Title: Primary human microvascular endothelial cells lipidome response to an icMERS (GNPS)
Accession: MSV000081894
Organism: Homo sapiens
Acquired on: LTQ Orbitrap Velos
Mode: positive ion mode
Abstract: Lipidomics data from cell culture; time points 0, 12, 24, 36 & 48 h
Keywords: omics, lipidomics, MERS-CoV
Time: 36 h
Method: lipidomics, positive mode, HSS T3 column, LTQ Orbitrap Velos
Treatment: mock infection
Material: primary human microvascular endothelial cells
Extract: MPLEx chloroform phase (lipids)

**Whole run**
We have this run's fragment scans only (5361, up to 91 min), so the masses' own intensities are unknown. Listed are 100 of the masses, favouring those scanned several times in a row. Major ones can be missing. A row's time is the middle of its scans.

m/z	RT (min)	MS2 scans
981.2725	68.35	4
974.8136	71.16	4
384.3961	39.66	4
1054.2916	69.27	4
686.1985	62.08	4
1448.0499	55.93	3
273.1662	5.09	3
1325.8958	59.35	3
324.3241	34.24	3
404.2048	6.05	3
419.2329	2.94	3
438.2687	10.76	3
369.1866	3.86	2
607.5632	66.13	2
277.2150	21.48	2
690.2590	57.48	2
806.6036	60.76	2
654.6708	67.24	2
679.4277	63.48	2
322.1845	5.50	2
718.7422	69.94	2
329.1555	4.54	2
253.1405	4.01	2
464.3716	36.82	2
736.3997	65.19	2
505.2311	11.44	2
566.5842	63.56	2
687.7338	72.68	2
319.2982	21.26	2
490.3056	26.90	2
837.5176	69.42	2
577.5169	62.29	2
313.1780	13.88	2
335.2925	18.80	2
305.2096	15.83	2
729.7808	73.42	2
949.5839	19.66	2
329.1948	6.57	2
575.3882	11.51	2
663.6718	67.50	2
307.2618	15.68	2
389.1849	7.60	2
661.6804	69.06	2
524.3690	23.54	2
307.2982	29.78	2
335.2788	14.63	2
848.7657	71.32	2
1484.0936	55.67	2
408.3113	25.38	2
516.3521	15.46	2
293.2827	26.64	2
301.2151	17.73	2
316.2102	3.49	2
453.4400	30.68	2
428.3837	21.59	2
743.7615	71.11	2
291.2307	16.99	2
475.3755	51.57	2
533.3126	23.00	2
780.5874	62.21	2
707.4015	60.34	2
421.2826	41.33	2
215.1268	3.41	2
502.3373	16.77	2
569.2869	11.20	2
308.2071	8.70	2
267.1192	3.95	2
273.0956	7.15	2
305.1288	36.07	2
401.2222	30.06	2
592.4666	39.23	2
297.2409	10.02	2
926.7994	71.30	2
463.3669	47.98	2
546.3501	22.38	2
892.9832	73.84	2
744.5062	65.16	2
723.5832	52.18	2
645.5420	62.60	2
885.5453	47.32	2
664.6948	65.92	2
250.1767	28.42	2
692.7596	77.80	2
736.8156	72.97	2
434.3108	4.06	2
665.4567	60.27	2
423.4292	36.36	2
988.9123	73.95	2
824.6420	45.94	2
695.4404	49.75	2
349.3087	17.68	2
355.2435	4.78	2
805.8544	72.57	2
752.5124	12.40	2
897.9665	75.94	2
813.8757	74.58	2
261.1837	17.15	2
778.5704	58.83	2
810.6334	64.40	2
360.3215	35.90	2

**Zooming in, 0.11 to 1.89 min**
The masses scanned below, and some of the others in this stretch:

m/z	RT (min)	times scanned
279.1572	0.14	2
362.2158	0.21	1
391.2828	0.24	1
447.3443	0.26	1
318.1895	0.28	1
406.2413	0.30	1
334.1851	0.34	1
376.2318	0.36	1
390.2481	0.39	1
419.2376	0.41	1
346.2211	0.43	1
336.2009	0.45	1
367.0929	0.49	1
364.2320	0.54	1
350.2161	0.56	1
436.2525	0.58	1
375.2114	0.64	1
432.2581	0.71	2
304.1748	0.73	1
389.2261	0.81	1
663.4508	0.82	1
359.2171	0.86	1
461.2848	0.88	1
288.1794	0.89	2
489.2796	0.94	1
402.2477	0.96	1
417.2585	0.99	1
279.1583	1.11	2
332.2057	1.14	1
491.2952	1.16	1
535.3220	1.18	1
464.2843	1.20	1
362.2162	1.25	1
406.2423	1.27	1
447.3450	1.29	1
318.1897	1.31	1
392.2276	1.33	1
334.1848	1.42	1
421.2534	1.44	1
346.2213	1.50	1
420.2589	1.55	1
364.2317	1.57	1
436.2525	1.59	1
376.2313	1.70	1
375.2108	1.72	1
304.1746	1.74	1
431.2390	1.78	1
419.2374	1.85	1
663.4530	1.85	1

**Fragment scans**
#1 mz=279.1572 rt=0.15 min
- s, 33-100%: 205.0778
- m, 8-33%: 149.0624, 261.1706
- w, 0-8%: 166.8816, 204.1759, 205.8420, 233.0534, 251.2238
Composition C16H23O4+; not identified further. A better scan would help confirm this. Some main peaks are unassigned, so the spectrum may be mixed.

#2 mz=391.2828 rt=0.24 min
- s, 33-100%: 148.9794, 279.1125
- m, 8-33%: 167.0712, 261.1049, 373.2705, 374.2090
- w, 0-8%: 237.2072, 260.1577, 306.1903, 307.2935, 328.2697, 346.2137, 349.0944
Ion formula probably C24H39O4+. A better scan would help confirm this. Some main peaks are unassigned, so the spectrum may be mixed.

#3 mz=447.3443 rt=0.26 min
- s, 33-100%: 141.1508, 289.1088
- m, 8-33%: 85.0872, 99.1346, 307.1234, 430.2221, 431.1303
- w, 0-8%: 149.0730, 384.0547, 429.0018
Ion formula probably C28H47O4+. A better scan would help confirm this. Some main peaks are unassigned, so the spectrum may be mixed.

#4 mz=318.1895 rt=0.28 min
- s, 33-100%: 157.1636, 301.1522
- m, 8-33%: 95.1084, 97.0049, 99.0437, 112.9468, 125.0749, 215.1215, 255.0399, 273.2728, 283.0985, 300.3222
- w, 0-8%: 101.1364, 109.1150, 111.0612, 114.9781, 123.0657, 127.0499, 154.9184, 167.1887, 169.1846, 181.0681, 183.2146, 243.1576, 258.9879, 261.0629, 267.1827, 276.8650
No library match. Formula: undetermined. Low-mass fragments fit 127.0499 C5H7N2O2+, 99.0437 C5H7O2+.

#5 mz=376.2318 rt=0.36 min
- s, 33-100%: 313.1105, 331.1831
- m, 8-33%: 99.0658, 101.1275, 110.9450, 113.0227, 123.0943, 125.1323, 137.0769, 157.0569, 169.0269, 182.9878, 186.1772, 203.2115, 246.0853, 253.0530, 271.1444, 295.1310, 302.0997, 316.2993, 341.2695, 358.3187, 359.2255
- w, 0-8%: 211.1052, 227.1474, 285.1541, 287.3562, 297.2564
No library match. Formula: undetermined. Low-mass fragments fit 125.1323 C9H17+, 113.0227 C5H5O3+, 99.0658 C3H7N4+.

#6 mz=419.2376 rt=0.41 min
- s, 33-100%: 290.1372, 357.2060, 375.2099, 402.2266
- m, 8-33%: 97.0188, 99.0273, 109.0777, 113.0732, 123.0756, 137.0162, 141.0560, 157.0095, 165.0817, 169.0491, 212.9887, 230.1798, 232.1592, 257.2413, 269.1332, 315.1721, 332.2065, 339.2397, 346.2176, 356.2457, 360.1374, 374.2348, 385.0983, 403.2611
Peaks explained: 169.0491 C8H9O4+, 157.0095 C4H6NaO5+. Ion formula probably C22H36NaO6+. Some main peaks are unassigned, so the spectrum may be mixed.

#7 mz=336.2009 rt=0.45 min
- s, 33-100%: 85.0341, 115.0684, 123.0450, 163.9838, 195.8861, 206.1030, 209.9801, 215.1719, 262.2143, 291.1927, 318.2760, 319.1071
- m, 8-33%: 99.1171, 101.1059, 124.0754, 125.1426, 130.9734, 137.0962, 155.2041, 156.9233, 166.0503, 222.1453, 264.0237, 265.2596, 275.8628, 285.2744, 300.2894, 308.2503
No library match. Formula: undetermined. Low-mass fragments fit 137.0962 C9H13O+, 124.0754 C7H10NO+, 99.1171 C7H15+.

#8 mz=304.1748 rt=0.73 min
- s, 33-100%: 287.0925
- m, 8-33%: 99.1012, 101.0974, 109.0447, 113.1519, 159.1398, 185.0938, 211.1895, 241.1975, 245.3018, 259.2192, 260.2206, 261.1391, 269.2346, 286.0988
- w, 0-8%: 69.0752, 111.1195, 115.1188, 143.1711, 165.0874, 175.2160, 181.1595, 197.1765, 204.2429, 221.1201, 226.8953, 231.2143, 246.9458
Ion formula probably C14H26NO6+. A better scan would help confirm this. Some main peaks are unassigned, so the spectrum may be mixed.

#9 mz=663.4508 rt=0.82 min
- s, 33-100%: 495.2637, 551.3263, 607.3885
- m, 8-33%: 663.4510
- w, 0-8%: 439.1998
Fragment formulas: 607.3885 C38H56O4P+, 551.3263 C34H48O4P+, 495.2637 C30H40O4P+, 439.1998 C26H32O4P+. Likely Tris(2,4-di-tert-butylphenyl)phosphate, CC(C)(C)c1ccc(OP(=O)(Oc2ccc(C(C)(C)C)cc2C(C)(C)C)Oc2ccc(C(C)(C)C)cc2C(C)(C)C)c(C(C)(C)C)c1 or a close isomer (C42H63O4P, [M+H]+). Class: Organic phosphoric acids and derivatives.
Ranked candidates for C42H63O4P [M+H]+:
Tris(2,4-di-tert-butylphenyl)phosphate, CC(C)(C)c1ccc(OP(=O)(Oc2ccc(C(C)(C)C)cc2C(C)(C)C)Oc2ccc(C(C)(C)C)cc2C(C)(C)C)c(C(C)(C)C)c1 40%
tris(3,5-ditert-butylphenyl) phosphate, CC(C)(C)c1cc(OP(=O)(Oc2cc(C(C)(C)C)cc(C(C)(C)C)c2)Oc2cc(C(C)(C)C)cc(C(C)(C)C)c2)cc(C(C)(C)C)c1 4%
something else 56%

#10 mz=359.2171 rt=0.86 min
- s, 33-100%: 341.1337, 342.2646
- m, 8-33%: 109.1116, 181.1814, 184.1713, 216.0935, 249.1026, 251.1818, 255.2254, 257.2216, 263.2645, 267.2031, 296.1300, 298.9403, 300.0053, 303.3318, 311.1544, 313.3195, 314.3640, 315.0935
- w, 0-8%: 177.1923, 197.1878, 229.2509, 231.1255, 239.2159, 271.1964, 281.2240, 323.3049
Ion formula probably C20H32NaO4+. Some main peaks are unassigned, so the spectrum may be mixed.

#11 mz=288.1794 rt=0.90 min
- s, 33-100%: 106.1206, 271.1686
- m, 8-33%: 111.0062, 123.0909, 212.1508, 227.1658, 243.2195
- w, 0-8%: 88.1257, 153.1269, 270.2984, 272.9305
Ion formula probably C14H26NO5+. A better scan would help confirm this. Some main peaks are unassigned, so the spectrum may be mixed.

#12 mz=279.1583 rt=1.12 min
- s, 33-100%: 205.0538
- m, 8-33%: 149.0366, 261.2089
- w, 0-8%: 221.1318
Composition C16H23O4+; not identified further. A better scan would help confirm this. Some main peaks are unassigned, so the spectrum may be mixed.

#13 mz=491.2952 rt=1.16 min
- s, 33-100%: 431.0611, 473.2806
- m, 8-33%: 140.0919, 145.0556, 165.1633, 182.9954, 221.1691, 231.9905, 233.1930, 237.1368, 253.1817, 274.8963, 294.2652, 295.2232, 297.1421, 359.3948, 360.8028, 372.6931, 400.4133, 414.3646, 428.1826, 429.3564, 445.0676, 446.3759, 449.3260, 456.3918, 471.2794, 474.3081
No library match. Formula: undetermined. Low-mass fragments fit 165.1633 C12H21+, 140.0919 C5H10N5+.

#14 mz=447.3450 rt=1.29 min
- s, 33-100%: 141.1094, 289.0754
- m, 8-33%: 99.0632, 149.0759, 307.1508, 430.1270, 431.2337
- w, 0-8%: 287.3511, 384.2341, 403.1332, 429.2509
Ion formula probably C28H47O4+. A better scan would help confirm this. Some main peaks are unassigned, so the spectrum may be mixed.

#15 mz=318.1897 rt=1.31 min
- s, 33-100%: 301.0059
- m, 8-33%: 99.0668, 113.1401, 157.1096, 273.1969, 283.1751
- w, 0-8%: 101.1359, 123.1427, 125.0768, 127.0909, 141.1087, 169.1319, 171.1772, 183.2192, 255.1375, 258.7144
Ion formula probably C15H28NO6+. A better scan would help confirm this. Some main peaks are unassigned, so the spectrum may be mixed.

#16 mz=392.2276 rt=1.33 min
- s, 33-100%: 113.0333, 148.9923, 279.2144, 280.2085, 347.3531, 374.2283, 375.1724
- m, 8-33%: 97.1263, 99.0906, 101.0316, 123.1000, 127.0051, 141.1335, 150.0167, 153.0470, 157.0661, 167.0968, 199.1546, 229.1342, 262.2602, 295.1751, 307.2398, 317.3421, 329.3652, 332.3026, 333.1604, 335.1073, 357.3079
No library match. Formula: undetermined. Low-mass fragments fit 99.0906 C5H11N2+.

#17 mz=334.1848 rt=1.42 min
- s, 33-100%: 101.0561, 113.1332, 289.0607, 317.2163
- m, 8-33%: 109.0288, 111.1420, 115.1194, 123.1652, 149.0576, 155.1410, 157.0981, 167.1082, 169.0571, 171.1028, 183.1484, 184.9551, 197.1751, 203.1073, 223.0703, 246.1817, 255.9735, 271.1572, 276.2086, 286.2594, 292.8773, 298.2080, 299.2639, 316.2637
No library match. Formula: undetermined. Neutral losses: HCl to 298.2080. Low-mass fragments fit 109.0288 C6H5O2+.

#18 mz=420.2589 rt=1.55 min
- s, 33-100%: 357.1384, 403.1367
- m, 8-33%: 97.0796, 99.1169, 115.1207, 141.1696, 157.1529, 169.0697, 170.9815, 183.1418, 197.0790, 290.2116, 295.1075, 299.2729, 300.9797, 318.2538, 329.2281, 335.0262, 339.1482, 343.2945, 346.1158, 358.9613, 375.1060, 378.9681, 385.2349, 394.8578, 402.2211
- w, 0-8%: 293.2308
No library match. Formula: undetermined. Low-mass fragments fit 99.1169 C7H15+.

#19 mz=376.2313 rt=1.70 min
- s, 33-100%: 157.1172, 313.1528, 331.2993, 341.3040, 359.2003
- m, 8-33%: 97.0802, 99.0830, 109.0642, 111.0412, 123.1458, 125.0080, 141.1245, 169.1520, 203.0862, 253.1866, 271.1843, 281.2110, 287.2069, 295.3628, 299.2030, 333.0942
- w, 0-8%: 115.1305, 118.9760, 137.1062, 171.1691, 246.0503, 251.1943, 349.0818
Ion formula probably C18H34NO7+. A better scan would help confirm this.

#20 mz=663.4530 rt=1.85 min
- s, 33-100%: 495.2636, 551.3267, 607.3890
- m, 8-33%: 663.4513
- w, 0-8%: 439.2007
Peaks explained: 607.3890 C38H56O4P+, 551.3267 C34H48O4P+, 495.2636 C30H40O4P+. Likely Tris(2,4-di-tert-butylphenyl)phosphate, CC(C)(C)c1ccc(OP(=O)(Oc2ccc(C(C)(C)C)cc2C(C)(C)C)Oc2ccc(C(C)(C)C)cc2C(C)(C)C)c(C(C)(C)C)c1 or a close isomer (C42H63O4P, [M+H]+). Class: Organic phosphoric acids and derivatives.
Ranked candidates for C42H63O4P [M+H]+:
Tris(2,4-di-tert-butylphenyl)phosphate, CC(C)(C)c1ccc(OP(=O)(Oc2ccc(C(C)(C)C)cc2C(C)(C)C)Oc2ccc(C(C)(C)C)cc2C(C)(C)C)c(C(C)(C)C)c1 40%
tris(3,5-ditert-butylphenyl) phosphate, CC(C)(C)c1cc(OP(=O)(Oc2cc(C(C)(C)C)cc(C(C)(C)C)c2)Oc2cc(C(C)(C)C)cc(C(C)(C)C)c2)cc(C(C)(C)C)c1 4%
something else 56%

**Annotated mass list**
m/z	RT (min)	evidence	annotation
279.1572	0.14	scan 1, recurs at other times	probably C16H23O4+ (the spectrum may be mixed) (perhaps background, or a peak's tail)
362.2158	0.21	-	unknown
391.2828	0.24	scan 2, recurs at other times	tentatively C24H39O4+ (the spectrum may be mixed) (perhaps background, or a peak's tail)
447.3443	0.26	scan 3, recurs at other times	tentatively C28H47O4+ (the spectrum may be mixed) (perhaps background, or a peak's tail)
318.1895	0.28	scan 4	unknown
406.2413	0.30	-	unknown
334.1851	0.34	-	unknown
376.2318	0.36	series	probably a PEG-type polymer or detergent, one of a series with steps of C2H4O
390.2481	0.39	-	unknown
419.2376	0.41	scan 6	tentatively C22H36NaO6+ (the spectrum may be mixed)
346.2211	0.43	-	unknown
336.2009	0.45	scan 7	unknown
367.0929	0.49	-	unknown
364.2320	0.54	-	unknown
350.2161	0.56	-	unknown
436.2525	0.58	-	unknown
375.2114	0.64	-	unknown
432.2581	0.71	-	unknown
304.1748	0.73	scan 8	tentatively C14H26NO6+ (the spectrum may be mixed)
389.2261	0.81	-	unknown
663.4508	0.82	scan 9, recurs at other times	likely Tris(2,4-di-tert-butylphenyl)phosphate or an isomer, C42H63O4P [M+H]+, usually a lab contaminant (perhaps background, or a peak's tail)
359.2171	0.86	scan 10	tentatively C20H32NaO4+ (the spectrum may be mixed)
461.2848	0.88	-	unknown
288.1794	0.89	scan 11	tentatively C14H26NO5+ (the spectrum may be mixed), in a PEG-type series, so probably a contaminant
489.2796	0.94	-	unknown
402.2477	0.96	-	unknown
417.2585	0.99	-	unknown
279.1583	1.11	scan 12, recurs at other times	probably C16H23O4+ (the spectrum may be mixed) (perhaps background, or a peak's tail)
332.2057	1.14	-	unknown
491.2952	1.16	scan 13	unknown
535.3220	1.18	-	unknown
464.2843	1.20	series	probably a PEG-type polymer or detergent, one of a series with steps of C2H4O
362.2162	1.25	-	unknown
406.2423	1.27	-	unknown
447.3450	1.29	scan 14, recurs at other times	tentatively C28H47O4+ (the spectrum may be mixed) (perhaps background, or a peak's tail)
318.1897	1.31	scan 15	tentatively C15H28NO6+ (the spectrum may be mixed)
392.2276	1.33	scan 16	unknown
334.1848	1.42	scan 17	unknown
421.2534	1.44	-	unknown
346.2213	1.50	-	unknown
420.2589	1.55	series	probably a PEG-type polymer or detergent, one of a series with steps of C2H4O
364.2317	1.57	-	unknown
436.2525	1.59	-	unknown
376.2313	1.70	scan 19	tentatively C18H34NO7+, in a PEG-type series, so probably a contaminant
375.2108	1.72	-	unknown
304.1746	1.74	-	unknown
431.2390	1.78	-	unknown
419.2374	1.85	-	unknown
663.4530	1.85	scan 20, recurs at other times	likely Tris(2,4-di-tert-butylphenyl)phosphate or an isomer, C42H63O4P [M+H]+, usually a lab contaminant (perhaps background, or a peak's tail)